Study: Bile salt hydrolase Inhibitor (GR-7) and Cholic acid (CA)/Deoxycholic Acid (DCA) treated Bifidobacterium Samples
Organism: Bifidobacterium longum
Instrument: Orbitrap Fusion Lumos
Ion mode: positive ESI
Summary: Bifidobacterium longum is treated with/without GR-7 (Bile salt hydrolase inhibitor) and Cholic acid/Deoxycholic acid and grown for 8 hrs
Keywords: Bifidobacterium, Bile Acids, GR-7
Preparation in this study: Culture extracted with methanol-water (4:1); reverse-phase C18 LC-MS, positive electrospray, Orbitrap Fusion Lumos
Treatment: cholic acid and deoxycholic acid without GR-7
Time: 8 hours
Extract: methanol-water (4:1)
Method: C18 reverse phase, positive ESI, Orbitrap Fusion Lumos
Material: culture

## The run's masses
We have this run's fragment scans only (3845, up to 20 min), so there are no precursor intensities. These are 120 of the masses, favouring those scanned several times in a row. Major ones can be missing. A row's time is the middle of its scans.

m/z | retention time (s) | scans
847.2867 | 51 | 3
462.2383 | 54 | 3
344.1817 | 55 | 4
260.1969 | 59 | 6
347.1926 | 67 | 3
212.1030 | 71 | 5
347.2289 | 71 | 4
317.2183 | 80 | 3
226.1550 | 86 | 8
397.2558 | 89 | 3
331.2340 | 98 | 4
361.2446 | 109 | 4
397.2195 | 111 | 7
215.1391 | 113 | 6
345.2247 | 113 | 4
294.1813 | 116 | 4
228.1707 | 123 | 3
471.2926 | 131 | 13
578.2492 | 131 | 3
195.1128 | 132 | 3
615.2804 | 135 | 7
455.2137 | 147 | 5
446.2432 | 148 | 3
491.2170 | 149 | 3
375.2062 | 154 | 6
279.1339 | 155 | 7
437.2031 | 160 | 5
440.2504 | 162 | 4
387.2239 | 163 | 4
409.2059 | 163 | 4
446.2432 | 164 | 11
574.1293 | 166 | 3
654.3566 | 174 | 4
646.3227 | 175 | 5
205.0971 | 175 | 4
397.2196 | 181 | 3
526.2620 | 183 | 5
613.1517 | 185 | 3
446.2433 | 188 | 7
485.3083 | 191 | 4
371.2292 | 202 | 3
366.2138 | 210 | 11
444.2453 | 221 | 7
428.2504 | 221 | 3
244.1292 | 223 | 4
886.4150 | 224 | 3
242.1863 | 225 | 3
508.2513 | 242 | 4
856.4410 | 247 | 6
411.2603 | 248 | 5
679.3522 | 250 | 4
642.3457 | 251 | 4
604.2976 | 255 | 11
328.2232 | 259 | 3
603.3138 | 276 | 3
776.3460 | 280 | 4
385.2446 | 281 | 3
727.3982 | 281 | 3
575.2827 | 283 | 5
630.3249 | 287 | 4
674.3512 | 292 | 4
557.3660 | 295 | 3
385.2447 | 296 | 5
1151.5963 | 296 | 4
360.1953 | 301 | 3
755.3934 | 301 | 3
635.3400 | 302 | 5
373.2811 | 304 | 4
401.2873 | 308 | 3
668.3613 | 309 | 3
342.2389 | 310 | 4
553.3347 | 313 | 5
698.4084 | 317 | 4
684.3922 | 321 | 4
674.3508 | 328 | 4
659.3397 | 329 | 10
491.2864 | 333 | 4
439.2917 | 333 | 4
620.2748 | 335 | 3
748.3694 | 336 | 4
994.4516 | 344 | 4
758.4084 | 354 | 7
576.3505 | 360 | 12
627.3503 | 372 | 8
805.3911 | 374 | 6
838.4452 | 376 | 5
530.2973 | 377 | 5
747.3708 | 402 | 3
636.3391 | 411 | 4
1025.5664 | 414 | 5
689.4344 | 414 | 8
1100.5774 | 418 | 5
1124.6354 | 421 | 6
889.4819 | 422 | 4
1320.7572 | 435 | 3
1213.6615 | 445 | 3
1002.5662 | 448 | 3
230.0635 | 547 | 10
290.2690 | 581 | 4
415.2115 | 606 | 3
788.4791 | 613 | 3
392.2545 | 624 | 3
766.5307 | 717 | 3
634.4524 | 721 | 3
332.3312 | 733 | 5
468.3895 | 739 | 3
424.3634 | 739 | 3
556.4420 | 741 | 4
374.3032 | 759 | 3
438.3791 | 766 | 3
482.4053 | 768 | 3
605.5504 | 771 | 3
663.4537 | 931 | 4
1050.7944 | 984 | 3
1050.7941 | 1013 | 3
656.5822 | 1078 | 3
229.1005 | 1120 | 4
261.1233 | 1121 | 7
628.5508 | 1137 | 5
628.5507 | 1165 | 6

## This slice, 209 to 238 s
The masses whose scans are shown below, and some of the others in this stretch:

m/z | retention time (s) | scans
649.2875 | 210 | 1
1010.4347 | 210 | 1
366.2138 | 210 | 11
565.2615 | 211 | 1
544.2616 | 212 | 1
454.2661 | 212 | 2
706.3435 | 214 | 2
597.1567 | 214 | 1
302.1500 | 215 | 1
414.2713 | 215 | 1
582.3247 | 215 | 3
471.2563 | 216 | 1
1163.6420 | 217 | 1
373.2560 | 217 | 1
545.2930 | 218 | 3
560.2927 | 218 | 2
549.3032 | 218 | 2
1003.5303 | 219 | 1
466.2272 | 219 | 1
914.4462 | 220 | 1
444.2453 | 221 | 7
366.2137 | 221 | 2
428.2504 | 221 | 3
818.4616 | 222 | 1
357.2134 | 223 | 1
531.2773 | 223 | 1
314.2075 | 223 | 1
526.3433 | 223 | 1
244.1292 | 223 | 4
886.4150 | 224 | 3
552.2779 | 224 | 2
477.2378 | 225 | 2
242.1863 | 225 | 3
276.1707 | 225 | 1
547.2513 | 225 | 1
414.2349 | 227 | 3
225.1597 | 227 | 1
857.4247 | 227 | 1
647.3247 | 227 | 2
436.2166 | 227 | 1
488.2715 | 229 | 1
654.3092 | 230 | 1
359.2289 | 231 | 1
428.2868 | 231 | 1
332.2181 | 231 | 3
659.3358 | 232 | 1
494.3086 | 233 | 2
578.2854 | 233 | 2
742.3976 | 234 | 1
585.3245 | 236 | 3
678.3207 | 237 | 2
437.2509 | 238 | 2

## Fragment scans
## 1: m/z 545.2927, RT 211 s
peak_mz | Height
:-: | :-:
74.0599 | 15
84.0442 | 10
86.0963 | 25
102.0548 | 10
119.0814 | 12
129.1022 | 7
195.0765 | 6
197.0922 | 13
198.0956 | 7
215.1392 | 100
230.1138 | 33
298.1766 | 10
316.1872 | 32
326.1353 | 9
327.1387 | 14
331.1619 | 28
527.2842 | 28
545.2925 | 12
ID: Ion C23H41N6O9+, likely [M+H]+ of C23H40N6O9; structure open. Likely class: Carboxylic acids and derivatives.
Annotated peaks: 545.2925: C23H41N6O9+ precursor; 331.1619: C13H23N4O6+; 327.1387: C11H23N2O9+; 326.1353: C14H20N3O6+; 316.1872: C14H26N3O5+; 298.1766: C14H24N3O4+; 230.1138: C9H16N3O4+; 215.1392: C10H19N2O3+; 197.0922: C9H13N2O3+; 195.0765: C9H11N2O3+; 129.1022: C6H13N2O+; 119.0814: C4H11N2O2+; 102.0548: C4H8NO2+; 86.0963: C5H12N+; 84.0442: C4H6NO+; 74.0599: C3H8NO+

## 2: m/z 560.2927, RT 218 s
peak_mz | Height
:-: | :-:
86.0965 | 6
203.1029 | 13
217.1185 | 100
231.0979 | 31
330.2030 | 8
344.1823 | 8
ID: Ion C24H42N5O10+, likely [M+H]+ of C24H41N5O10; structure open. Likely class: Polypeptides.
Structure candidates for C24H41N5O10 [M+H]+, most likely first: CCC(C)C(NC(=O)C(CCC(=O)O)NC(=O)C(N)C(C)O)C(=O)N1CCCC1C(=O)NC(C(=O)O)C(C)O (in silico), p=12%; CC(C)CC(NC(=O)C(CCC(=O)O)NC(=O)C(N)C(C)O)C(=O)N1CCCC1C(=O)NC(C(=O)O)C(C)O (in silico), p=7%; none of these, p=81%
Annotated peaks: 344.1823: C15H26N3O6+; 330.2030: C15H28N3O5+; 231.0979: C9H15N2O5+; 217.1185: C9H17N2O4+; 203.1029: C8H15N2O4+; 86.0965: C5H12N+

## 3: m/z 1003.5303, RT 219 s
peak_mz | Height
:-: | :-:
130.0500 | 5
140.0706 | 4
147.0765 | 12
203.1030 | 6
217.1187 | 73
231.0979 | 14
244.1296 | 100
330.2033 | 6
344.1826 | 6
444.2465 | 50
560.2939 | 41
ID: Low-mass fragments fit 147.0765 C5H11N2O3+, 130.0500 C5H8NO3+. No formula scored well. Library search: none.

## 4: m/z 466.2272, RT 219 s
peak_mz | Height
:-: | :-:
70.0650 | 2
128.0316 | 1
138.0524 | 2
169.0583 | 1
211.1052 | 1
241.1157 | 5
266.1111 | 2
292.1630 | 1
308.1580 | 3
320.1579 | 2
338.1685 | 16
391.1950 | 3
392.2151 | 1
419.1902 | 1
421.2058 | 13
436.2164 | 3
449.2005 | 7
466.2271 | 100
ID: Ion C19H33N5NaO7+, likely [M+Na]+ of C19H33N5O7; structure open.
Annotated peaks: 466.2271: C19H33N5NaO7+ precursor; 449.2005: C19H30N4NaO7+ (NH3 lost); 436.2164: C18H31N5NaO6+ (CH2O lost); 421.2058: C18H30N4NaO6+ (CH3NO lost); 419.1902: C18H28N4NaO6+ (CH5NO lost); 392.2151: C18H31N3NaO5+ (CH2N2O2 lost); 391.1950: C17H28N4NaO5+ (C2H5NO2 lost); 338.1685: C14H25N3NaO5+ (C5H8N2O2 lost); 320.1579: C14H23N3NaO4+ (C5H10N2O3 lost); 308.1580: C13H23N3NaO4+ (C6H10N2O3 lost); 292.1630: C13H23N3NaO3+ (C6H10N2O4 lost); 266.1111: C10H17N3NaO4+; 241.1157: C9H18N2NaO4+; 211.1052: C8H16N2NaO3+; 169.0583: C5H10N2NaO3+; 138.0524: C5H9NNaO2+; 128.0316: C3H7NNaO3+; 70.0650: C4H8N+

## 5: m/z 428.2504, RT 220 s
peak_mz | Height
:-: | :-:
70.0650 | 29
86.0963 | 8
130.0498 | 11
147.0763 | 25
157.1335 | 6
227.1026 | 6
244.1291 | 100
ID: Ion C19H34N5O6+, likely [M+H]+ of C19H33N5O6; structure open. Likely class: Polypeptides.
Structure candidates for C19H33N5O6 [M+H]+, most likely first: CCC(C)C(NC(=O)C(C)N)C(=O)N1CCCC1C(=O)NC(CCC(N)=O)C(=O)O (in silico), p=10%; CC(C)CC(NC(=O)C(C)N)C(=O)N1CCCC1C(=O)NC(CCC(N)=O)C(=O)O (in silico), p=7%; none of these, p=83%
Annotated peaks: 244.1291: C10H18N3O4+ (C9H16N2O2 lost); 227.1026: C10H15N2O4+; 157.1335: C8H17N2O+; 147.0763: C5H11N2O3+; 130.0498: C5H8NO3+; 86.0963: C5H12N+; 70.0650: C4H8N+

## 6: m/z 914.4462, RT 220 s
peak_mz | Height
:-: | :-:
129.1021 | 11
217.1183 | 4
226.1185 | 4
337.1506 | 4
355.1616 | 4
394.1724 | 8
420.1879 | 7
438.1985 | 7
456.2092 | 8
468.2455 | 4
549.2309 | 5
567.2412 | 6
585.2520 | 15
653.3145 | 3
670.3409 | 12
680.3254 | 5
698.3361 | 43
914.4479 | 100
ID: Low-mass fragments fit 129.1021 C6H13N2O+. No formula scored well. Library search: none.

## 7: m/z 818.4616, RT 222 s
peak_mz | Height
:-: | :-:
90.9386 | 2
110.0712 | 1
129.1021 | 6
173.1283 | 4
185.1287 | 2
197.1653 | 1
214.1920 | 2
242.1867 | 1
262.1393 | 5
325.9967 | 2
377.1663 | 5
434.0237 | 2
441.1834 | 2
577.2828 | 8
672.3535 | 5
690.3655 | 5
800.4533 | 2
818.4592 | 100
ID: Low-mass fragments fit 173.1283 C8H17N2O2+, 129.1021 C6H13N2O+, 110.0712 C5H8N3+. No formula scored well. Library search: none.

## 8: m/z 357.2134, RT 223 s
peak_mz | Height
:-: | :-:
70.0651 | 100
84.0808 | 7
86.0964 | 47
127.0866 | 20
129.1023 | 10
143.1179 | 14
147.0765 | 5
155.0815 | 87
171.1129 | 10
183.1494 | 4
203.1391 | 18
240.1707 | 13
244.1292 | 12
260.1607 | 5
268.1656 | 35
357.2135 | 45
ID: Ion C16H29N4O5+, likely [M+H]+ of C16H28N4O5; structure open. Likely class: Polypeptides.
Structure candidates for C16H28N4O5 [M+H]+, most likely first: CCC(C)C(NC(=O)CNC(=O)C1CCCN1)C(=O)NC(C)C(=O)O (in silico), p=8%; CC(C)CC(NC(=O)CNC(=O)C1CCCN1)C(=O)NC(C)C(=O)O (in silico), p=3%; none of these, p=89%
Annotated peaks: 357.2135: C16H29N4O5+ precursor; 268.1656: C13H22N3O3+ (C3H7NO2 lost); 260.1607: C11H22N3O4+ (C5H7NO lost); 244.1292: C10H18N3O4+ (C6H11NO lost); 240.1707: C12H22N3O2+ (C4H7NO3 lost); 203.1391: C9H19N2O3+ (C7H10N2O2 lost); 183.1494: C10H19N2O+ (C6H10N2O4 lost); 171.1129: C8H15N2O2+ (C8H14N2O3 lost); 155.0815: C7H11N2O2+; 147.0765: C5H11N2O3+; 143.1179: C7H15N2O+; 129.1023: C6H13N2O+; 127.0866: C6H11N2O+; 86.0964: C5H12N+; 84.0808: C5H10N+; 70.0651: C4H8N+

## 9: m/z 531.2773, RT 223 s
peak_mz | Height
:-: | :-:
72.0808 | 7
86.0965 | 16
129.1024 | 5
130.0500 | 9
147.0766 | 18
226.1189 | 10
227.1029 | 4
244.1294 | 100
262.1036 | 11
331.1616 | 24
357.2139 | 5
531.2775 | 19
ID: Ion C22H39N6O9+, likely [M+H]+ of C22H38N6O9; structure open. Likely class: Polypeptides.
Annotated peaks: 531.2775: C22H39N6O9+ precursor; 357.2139: C16H29N4O5+ (C6H10N2O4 lost); 331.1616: C13H23N4O6+; 262.1036: C9H16N3O6+; 244.1294: C10H18N3O4+; 226.1189: C10H16N3O3+; 147.0766: C5H11N2O3+; 130.0500: C5H8NO3+; 129.1024: C6H13N2O+; 86.0965: C5H12N+; 72.0808: C4H10N+

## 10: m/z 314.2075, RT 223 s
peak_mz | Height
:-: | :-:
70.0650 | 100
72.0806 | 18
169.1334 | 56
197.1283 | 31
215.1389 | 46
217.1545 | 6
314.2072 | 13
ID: Ion C15H28N3O4+, likely [M+H]+ of C15H27N3O4; structure open. Likely class: Carboxylic acids and derivatives.
Structure candidates for C15H27N3O4 [M+H]+, most likely first: Val-Pro-Val, CC(C)C(N)C(=O)N1CCCC1C(=O)NC(C(=O)O)C(C)C, p=22%; Pro-Val-Val, CC(C)C(NC(=O)C(NC(=O)C1CCCN1)C(C)C)C(=O)O, p=8%; Val-Val-Pro, CC(C)C(N)C(=O)NC(C(=O)N1CCCC1C(=O)O)C(C)C, p=6%; none of these, p=64%
Annotated peaks: 314.2072: C15H28N3O4+ precursor; 217.1545: C10H21N2O3+ (C5H7NO lost); 215.1389: C10H19N2O3+ (C5H9NO lost); 197.1283: C10H17N2O2+ (C5H11NO2 lost); 169.1334: C9H17N2O+ (C6H11NO3 lost); 72.0806: C4H10N+; 70.0650: C4H8N+

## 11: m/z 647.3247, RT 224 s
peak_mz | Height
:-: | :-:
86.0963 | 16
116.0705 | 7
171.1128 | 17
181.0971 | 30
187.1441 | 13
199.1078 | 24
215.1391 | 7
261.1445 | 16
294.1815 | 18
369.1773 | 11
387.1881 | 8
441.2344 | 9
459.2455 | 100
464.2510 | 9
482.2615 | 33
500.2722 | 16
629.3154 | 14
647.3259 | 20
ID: Ion C27H47N6O12+, likely [M+H]+ of C27H46N6O12; structure open. Likely class: Polypeptides.
Annotated peaks: 647.3259: C27H47N6O12+ precursor; 629.3154: C27H45N6O11+ (H2O lost); 500.2722: C22H38N5O8+ (C5H9NO4 lost); 482.2615: C22H36N5O7+ (C5H11NO5 lost); 464.2510: C22H34N5O6+ (C5H13NO6 lost); 459.2455: C20H35N4O8+ (C7H12N2O4 lost); 441.2344: C20H33N4O7+; 369.1773: C16H25N4O6+; 294.1815: C15H24N3O3+; 261.1445: C11H21N2O5+; 215.1391: C10H19N2O3+; 199.1078: C9H15N2O3+; 187.1441: C9H19N2O2+; 181.0971: C9H13N2O2+; 171.1128: C8H15N2O2+; 116.0705: C5H10NO2+; 86.0963: C5H12N+

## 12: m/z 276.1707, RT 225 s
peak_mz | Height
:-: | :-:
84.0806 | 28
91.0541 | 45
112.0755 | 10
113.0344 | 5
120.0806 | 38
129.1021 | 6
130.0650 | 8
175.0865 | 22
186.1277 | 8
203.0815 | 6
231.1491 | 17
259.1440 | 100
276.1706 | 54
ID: Ion C15H22N3O2+, likely [M+H]+ of C15H21N3O2; structure open. Likely class: Carboxylic acids and derivatives.
Structure candidates for C15H21N3O2 [M+H]+, most likely first: 3-(4-aminobutyl)-6-benzylpiperazine-2,5-dione, NCCCCC1NC(=O)C(Cc2ccccc2)NC1=O, p=17%; CC(C)(N)CC1NC(=O)C(Cc2ccccc2)NC1=O (in silico), p=5%; none of these, p=78%
Annotated peaks: 276.1706: C15H22N3O2+ precursor; 259.1440: C15H19N2O2+ (NH3 lost); 231.1491: C14H19N2O+ (CH3NO lost); 203.0815: C11H11N2O2+ (C4H11N lost); 186.1277: C13H16N+ (C2H6N2O2 lost); 175.0865: C10H11N2O+ (C5H11NO lost); 130.0650: C9H8N+ (C6H14N2O2 lost); 129.1021: C6H13N2O+ (C9H9NO lost); 120.0806: C8H10N+ (C7H12N2O2 lost); 113.0344: C4H5N2O2+ (C11H17N lost); 112.0755: C6H10NO+ (C9H12N2O lost); 91.0541: C7H7+ (C8H15N3O2 lost); 84.0806: C5H10N+ (C10H12N2O2 lost)

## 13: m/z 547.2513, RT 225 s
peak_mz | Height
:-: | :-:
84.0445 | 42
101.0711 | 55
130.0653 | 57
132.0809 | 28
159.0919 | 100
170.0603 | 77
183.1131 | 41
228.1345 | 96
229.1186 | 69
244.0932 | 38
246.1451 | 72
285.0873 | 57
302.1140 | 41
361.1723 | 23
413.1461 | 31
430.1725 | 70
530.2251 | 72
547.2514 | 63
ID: Ion C25H35N6O8+, likely [M+H]+ of C25H34N6O8; structure open. Likely class: Polypeptides.
Structure candidates for C25H34N6O8 [M+H]+, most likely first: CC(C)C(NC(=O)C(CCC(N)=O)NC(=O)C(CC(=O)O)NC(=O)C(N)Cc1c[nH]c2ccccc12)C(=O)O (in silico), p=22%; none of these, p=78%
Annotated peaks: 547.2514: C25H35N6O8+ precursor; 530.2251: C25H32N5O8+ (NH3 lost); 430.1725: C20H24N5O6+ (C5H11NO2 lost); 413.1461: C20H21N4O6+ (C5H14N2O2 lost); 361.1723: C14H25N4O7+ (C11H10N2O lost); 302.1140: C15H16N3O4+; 246.1451: C10H20N3O4+; 244.0932: C9H14N3O5+; 228.1345: C10H18N3O3+; 183.1131: C9H15N2O2+; 170.0603: C11H8NO+; 159.0919: C10H11N2+; 132.0809: C9H10N+; 130.0653: C9H8N+; 101.0711: C4H9N2O+; 84.0445: C4H6NO+

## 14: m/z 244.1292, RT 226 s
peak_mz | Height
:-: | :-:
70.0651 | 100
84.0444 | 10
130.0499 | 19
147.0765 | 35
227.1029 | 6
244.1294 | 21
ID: Ion formula C10H18N3O4+; adduct and structure open. Likely class: Carboxylic acids and derivatives.
Annotated peaks: 244.1294: C10H18N3O4+ precursor; 227.1029: C10H15N2O4+ (NH3 lost); 147.0765: C5H11N2O3+ (C5H7NO lost); 130.0499: C5H8NO3+ (C5H10N2O lost); 84.0444: C4H6NO+ (C6H12N2O3 lost); 70.0651: C4H8N+ (C6H10N2O4 lost)

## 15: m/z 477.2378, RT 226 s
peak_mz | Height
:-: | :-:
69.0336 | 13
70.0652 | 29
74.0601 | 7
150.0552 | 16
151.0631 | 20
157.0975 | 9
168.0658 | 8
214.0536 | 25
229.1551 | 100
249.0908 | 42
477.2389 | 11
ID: Ion formula C20H37N4O7S+; adduct and structure open. Likely class: Polypeptides.
Annotated peaks: 477.2389: C20H37N4O7S+ precursor; 229.1551: C11H21N2O3+; 214.0536: C9H12NO3S+; 168.0658: C8H10NO3+; 157.0975: C7H13N2O2+; 151.0631: C8H9NO2+•; 150.0552: C8H8NO2+; 74.0601: C3H8NO+; 70.0652: C4H8N+; 69.0336: C4H5O+

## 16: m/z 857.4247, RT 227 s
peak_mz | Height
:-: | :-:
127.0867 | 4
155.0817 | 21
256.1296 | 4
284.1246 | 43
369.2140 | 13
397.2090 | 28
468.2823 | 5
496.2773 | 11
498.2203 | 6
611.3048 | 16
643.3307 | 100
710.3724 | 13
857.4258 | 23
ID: Ion C37H61N8O15+, likely [M+H]+ of C37H60N8O15; structure open.
Annotated peaks: 857.4258: C37H61N8O15+ precursor; 468.2823: C22H38N5O6+; 155.0817: C7H11N2O2+; 127.0867: C6H11N2O+

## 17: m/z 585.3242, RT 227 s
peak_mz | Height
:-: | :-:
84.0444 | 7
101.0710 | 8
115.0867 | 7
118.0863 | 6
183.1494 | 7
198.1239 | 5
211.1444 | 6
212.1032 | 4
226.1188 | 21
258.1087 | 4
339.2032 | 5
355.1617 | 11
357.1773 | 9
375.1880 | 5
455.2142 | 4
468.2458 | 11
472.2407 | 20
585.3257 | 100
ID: Ion C26H45N6O9+, likely [M+H]+ of C26H44N6O9; structure open.
Structure candidates for C26H44N6O9 [M+H]+, most likely first: CC(C)CC(N)C(=O)N1CCCC1C(=O)NC(CCC(N)=O)C(=O)NC(CCC(=O)O)C(=O)NC(C(=O)O)C(C)C (in silico), p=11%; CCC(C)C(N)C(=O)N1CCCC1C(=O)NC(CCC(N)=O)C(=O)NC(CCC(=O)O)C(=O)NC(C(=O)O)C(C)C (in silico), p=6%; none of these, p=83%
Annotated peaks: 585.3257: C26H45N6O9+ precursor; 472.2407: C20H34N5O8+ (C6H11NO lost); 468.2458: C21H34N5O7+ (C5H11NO2 lost); 455.2142: C20H31N4O8+ (C6H14N2O lost); 375.1880: C15H27N4O7+; 357.1773: C15H25N4O6+; 355.1617: C15H23N4O6+; 339.2032: C16H27N4O4+; 258.1087: C10H16N3O5+; 226.1188: C10H16N3O3+; 212.1032: C9H14N3O3+; 211.1444: C11H19N2O2+; 198.1239: C9H16N3O2+; 183.1494: C10H19N2O+; 118.0863: C5H12NO2+; 115.0867: C5H11N2O+; 101.0710: C4H9N2O+; 84.0444: C4H6NO+

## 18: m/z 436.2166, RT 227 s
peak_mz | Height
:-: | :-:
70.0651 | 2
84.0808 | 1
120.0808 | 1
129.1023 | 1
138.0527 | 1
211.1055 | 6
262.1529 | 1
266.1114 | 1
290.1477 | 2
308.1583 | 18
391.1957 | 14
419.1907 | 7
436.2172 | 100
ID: Ion C18H31N5NaO6+, likely [M+Na]+ of C18H31N5O6; structure open. Likely class: Polypeptides.
Structure candidates for C18H31N5O6 [M+Na]+, most likely first: CC(C)CC(N)C(=O)NCC(=O)N1CCCC1C(=O)NC(CCC(N)=O)C(=O)O (in silico), p=7%; CCC(C)C(N)C(=O)NCC(=O)N1CCCC1C(=O)NC(CCC(N)=O)C(=O)O (in silico), p=3%; none of these, p=90%
Annotated peaks: 436.2172: C18H31N5NaO6+ precursor; 419.1907: C18H28N4NaO6+ (NH3 lost); 391.1957: C17H28N4NaO5+ (CH3NO lost); 308.1583: C13H23N3NaO4+ (C5H8N2O2 lost); 290.1477: C13H21N3NaO3+ (C5H10N2O3 lost); 266.1114: C10H17N3NaO4+ (C8H14N2O2 lost); 262.1529: C12H21N3NaO2+ (C6H10N2O4 lost); 211.1055: C8H16N2NaO3+; 138.0527: C5H9NNaO2+; 129.1023: C6H13N2O+; 120.0808: C8H10N+; 84.0808: C5H10N+; 70.0651: C4H8N+

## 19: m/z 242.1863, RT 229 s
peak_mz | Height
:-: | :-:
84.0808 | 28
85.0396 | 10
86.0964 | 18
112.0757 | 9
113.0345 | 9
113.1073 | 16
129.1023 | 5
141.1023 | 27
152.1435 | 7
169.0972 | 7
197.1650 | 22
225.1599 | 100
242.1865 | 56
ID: Ion formula C12H24N3O2+; adduct and structure open. May be an in-source fragment.
Annotated peaks: 242.1865: C12H24N3O2+ precursor; 225.1599: C12H21N2O2+ (NH3 lost); 197.1650: C11H21N2O+ (CH3NO lost); 169.0972: C8H13N2O2+ (C4H11N lost); 152.1435: C10H18N+ (C2H6N2O2 lost); 141.1023: C7H13N2O+ (C5H11NO lost); 129.1023: C6H13N2O+ (C6H11NO lost); 113.1073: C6H13N2+ (C6H11NO2 lost); 113.0345: C4H5N2O2+ (C8H19N lost); 112.0757: C6H10NO+ (C6H14N2O lost); 86.0964: C5H12N+ (C7H12N2O2 lost); 85.0396: C3H5N2O+ (C9H19NO lost); 84.0808: C5H10N+ (C7H14N2O2 lost)

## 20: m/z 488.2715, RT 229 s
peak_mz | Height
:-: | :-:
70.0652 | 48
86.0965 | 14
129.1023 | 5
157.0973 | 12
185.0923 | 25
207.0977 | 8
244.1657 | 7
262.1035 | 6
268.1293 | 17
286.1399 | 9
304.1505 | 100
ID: Ion C21H38N5O8+, likely [M+H]+ of C21H37N5O8; structure open. Likely class: Polypeptides.
Structure candidates for C21H37N5O8 [M+H]+, most likely first: CC(C)CC(N)C(=O)NC(C)C(=O)N1CCCC1C(=O)NC(CO)C(=O)NC(C(=O)O)C(C)O, p=7%; CC(C)CC(NC(=O)C(C)N)C(=O)N1CCCC1C(=O)NC(CO)C(=O)NC(C(=O)O)C(C)O (in silico), p=3%; none of these, p=90%
Annotated peaks: 304.1505: C12H22N3O6+ (C9H16N2O2 lost); 286.1399: C12H20N3O5+; 268.1293: C12H18N3O4+; 262.1035: C9H16N3O6+; 244.1657: C11H22N3O3+; 207.0977: C7H15N2O5+; 185.0923: C8H13N2O3+; 157.0973: C7H13N2O2+; 129.1023: C6H13N2O+; 86.0965: C5H12N+; 70.0652: C4H8N+

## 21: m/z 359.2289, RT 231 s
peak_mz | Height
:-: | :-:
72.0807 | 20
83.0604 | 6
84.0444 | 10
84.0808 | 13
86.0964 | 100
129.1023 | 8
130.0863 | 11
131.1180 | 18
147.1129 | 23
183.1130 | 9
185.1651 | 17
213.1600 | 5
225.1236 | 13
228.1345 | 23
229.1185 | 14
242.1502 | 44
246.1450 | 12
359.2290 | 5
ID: Ion C16H31N4O5+, likely [M+H]+ of C16H30N4O5; structure open. Likely class: Carboxylic acids and derivatives.
Structure candidates for C16H30N4O5 [M+H]+, most likely first: Ile-Gln-Val, CCC(C)C(N)C(=O)NC(CCC(N)=O)C(=O)NC(C(=O)O)C(C)C, p=19%; Leu-Gln-Val, CC(C)CC(N)C(=O)NC(CCC(N)=O)C(=O)NC(C(=O)O)C(C)C, p=11%; none of these, p=70%
Annotated peaks: 359.2290: C16H31N4O5+ precursor; 246.1450: C10H20N3O4+ (C6H11NO lost); 242.1502: C11H20N3O3+ (C5H11NO2 lost); 229.1185: C10H17N2O4+ (C6H14N2O lost); 228.1345: C10H18N3O3+ (C6H13NO2 lost); 225.1236: C11H17N2O3+ (C5H14N2O2 lost); 213.1600: C11H21N2O2+ (C5H10N2O3 lost); 185.1651: C10H21N2O+ (C6H10N2O4 lost); 183.1130: C9H15N2O2+ (C7H16N2O3 lost); 147.1129: C6H15N2O2+; 131.1180: C6H15N2O+; 130.0863: C6H12NO2+; 129.1023: C6H13N2O+; 86.0964: C5H12N+; 84.0808: C5H10N+; 84.0444: C4H6NO+; 83.0604: C4H7N2+; 72.0807: C4H10N+

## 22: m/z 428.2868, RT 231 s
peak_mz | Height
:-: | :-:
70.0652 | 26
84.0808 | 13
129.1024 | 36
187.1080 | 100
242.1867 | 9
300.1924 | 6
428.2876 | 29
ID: Ion C20H38N5O5+, likely [M+H]+ of C20H37N5O5; structure open. Likely class: Polypeptides.
Annotated peaks: 428.2876: C20H38N5O5+ precursor; 300.1924: C14H26N3O4+ (C6H12N2O lost); 242.1867: C12H24N3O2+ (C8H14N2O3 lost); 187.1080: C8H15N2O3+; 129.1024: C6H13N2O+; 84.0808: C5H10N+; 70.0652: C4H8N+

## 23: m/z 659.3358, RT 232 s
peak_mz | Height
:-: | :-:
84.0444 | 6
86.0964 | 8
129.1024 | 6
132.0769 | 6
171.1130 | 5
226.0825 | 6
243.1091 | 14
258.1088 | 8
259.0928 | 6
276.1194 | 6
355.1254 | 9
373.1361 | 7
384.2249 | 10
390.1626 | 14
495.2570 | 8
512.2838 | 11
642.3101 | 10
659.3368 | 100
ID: Ion C27H47N8O11+, likely [M+H]+ of C27H46N8O11; structure open. Likely class: Polypeptides.
Annotated peaks: 659.3368: C27H47N8O11+ precursor; 642.3101: C27H44N7O11+ (NH3 lost); 171.1130: C8H15N2O2+; 132.0769: C4H10N3O2+; 129.1024: C6H13N2O+; 86.0964: C5H12N+; 84.0444: C4H6NO+

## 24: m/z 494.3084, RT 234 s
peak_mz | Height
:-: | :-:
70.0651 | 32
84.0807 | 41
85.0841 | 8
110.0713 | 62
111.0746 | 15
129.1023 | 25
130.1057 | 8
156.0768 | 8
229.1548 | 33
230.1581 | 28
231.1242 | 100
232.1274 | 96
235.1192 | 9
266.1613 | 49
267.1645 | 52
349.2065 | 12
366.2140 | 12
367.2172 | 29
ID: Ion C23H40N7O5+, likely [M+H]+ of C23H39N7O5; structure open. Likely class: Polypeptides.
Annotated peaks: 366.2140: C17H28N5O4+ (C6H12N2O lost); 266.1613: C12H20N5O2+; 235.1192: C11H15N4O2+; 231.1242: C12H15N4O+; 229.1548: C11H21N2O3+; 156.0768: C6H10N3O2+; 129.1023: C6H13N2O+; 110.0713: C5H8N3+; 84.0807: C5H10N+; 70.0651: C4H8N+

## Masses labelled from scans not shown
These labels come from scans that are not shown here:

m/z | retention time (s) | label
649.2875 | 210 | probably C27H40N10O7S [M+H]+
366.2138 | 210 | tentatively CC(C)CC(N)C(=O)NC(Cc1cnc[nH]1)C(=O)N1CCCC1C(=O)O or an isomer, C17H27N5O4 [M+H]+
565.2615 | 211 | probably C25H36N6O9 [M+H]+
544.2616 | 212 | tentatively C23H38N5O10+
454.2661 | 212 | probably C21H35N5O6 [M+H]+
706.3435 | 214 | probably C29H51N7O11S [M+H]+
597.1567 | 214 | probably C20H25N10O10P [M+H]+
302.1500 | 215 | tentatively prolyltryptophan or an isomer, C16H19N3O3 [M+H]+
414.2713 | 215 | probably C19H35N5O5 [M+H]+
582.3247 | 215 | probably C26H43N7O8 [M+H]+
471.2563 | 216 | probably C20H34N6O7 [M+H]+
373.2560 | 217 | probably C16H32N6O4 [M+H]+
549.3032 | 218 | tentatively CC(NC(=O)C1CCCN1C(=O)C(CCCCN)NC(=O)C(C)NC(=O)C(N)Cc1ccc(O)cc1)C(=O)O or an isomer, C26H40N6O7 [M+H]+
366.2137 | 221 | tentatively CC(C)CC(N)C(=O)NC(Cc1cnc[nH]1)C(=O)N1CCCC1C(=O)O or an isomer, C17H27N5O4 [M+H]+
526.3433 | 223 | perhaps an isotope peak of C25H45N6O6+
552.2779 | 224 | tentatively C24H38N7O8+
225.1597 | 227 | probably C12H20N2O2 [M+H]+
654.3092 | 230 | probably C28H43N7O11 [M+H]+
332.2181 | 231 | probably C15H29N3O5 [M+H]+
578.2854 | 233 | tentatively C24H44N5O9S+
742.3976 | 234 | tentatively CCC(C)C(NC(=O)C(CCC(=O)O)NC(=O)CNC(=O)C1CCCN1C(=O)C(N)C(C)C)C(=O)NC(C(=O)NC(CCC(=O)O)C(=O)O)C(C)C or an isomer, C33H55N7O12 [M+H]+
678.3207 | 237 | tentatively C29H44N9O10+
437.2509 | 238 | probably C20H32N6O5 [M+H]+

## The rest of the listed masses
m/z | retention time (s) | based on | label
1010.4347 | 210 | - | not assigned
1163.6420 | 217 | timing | probably [2M+H]+ of the molecule that gives 582.3247 (C26H43N7O8)
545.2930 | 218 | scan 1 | probably C23H40N6O9 [M+H]+
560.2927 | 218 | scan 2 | probably C24H41N5O10 [M+H]+
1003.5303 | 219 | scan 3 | not assigned
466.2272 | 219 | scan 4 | probably C19H33N5O7 [M+Na]+
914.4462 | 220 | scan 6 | not assigned
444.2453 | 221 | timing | probably [M+H]+ of the molecule that gives 466.2272 (C19H33N5O7)
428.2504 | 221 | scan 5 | probably C19H33N5O6 [M+H]+
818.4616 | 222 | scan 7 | not assigned
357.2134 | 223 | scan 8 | probably C16H28N4O5 [M+H]+
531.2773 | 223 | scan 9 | probably C22H38N6O9 [M+H]+
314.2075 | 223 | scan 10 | probably C15H27N3O4 [M+H]+
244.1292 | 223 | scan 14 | C10H18N3O4+
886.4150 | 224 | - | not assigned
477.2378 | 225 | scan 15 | C20H37N4O7S+
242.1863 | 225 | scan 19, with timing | probably [M+NH4]+ of the molecule that gives 225.1597 (C12H20N2O2)
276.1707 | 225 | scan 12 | probably C15H21N3O2 [M+H]+
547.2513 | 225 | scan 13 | probably C25H34N6O8 [M+H]+
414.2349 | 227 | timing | probably [M+H]+ of the molecule that gives 436.2166 (C18H31N5O6)
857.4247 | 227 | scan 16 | probably C37H60N8O15 [M+H]+
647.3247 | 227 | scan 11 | probably C27H46N6O12 [M+H]+
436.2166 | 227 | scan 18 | probably C18H31N5O6 [M+Na]+
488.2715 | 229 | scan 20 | probably C21H37N5O8 [M+H]+
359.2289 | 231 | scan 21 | probably C16H30N4O5 [M+H]+
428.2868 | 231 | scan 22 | probably C20H37N5O5 [M+H]+
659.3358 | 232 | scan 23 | probably C27H46N8O11 [M+H]+
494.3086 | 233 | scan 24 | probably C23H39N7O5 [M+H]+
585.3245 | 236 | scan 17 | probably C26H44N6O9 [M+H]+

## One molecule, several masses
- At 215 s, 2 masses probably come from one molecule, C26H43N7O8: 582.3247 [M+H]+ and 1163.6420 [2M+H]+.
- At 219 s, 2 masses probably come from one molecule, C19H33N5O7: 466.2272 [M+Na]+ and 444.2453 [M+H]+.
- At 227 s, 2 masses probably come from one molecule, C12H20N2O2: 225.1597 [M+H]+ and 242.1863 [M+NH4]+.
- At 227 s, 2 masses probably come from one molecule, C18H31N5O6: 436.2166 [M+Na]+ and 414.2349 [M+H]+.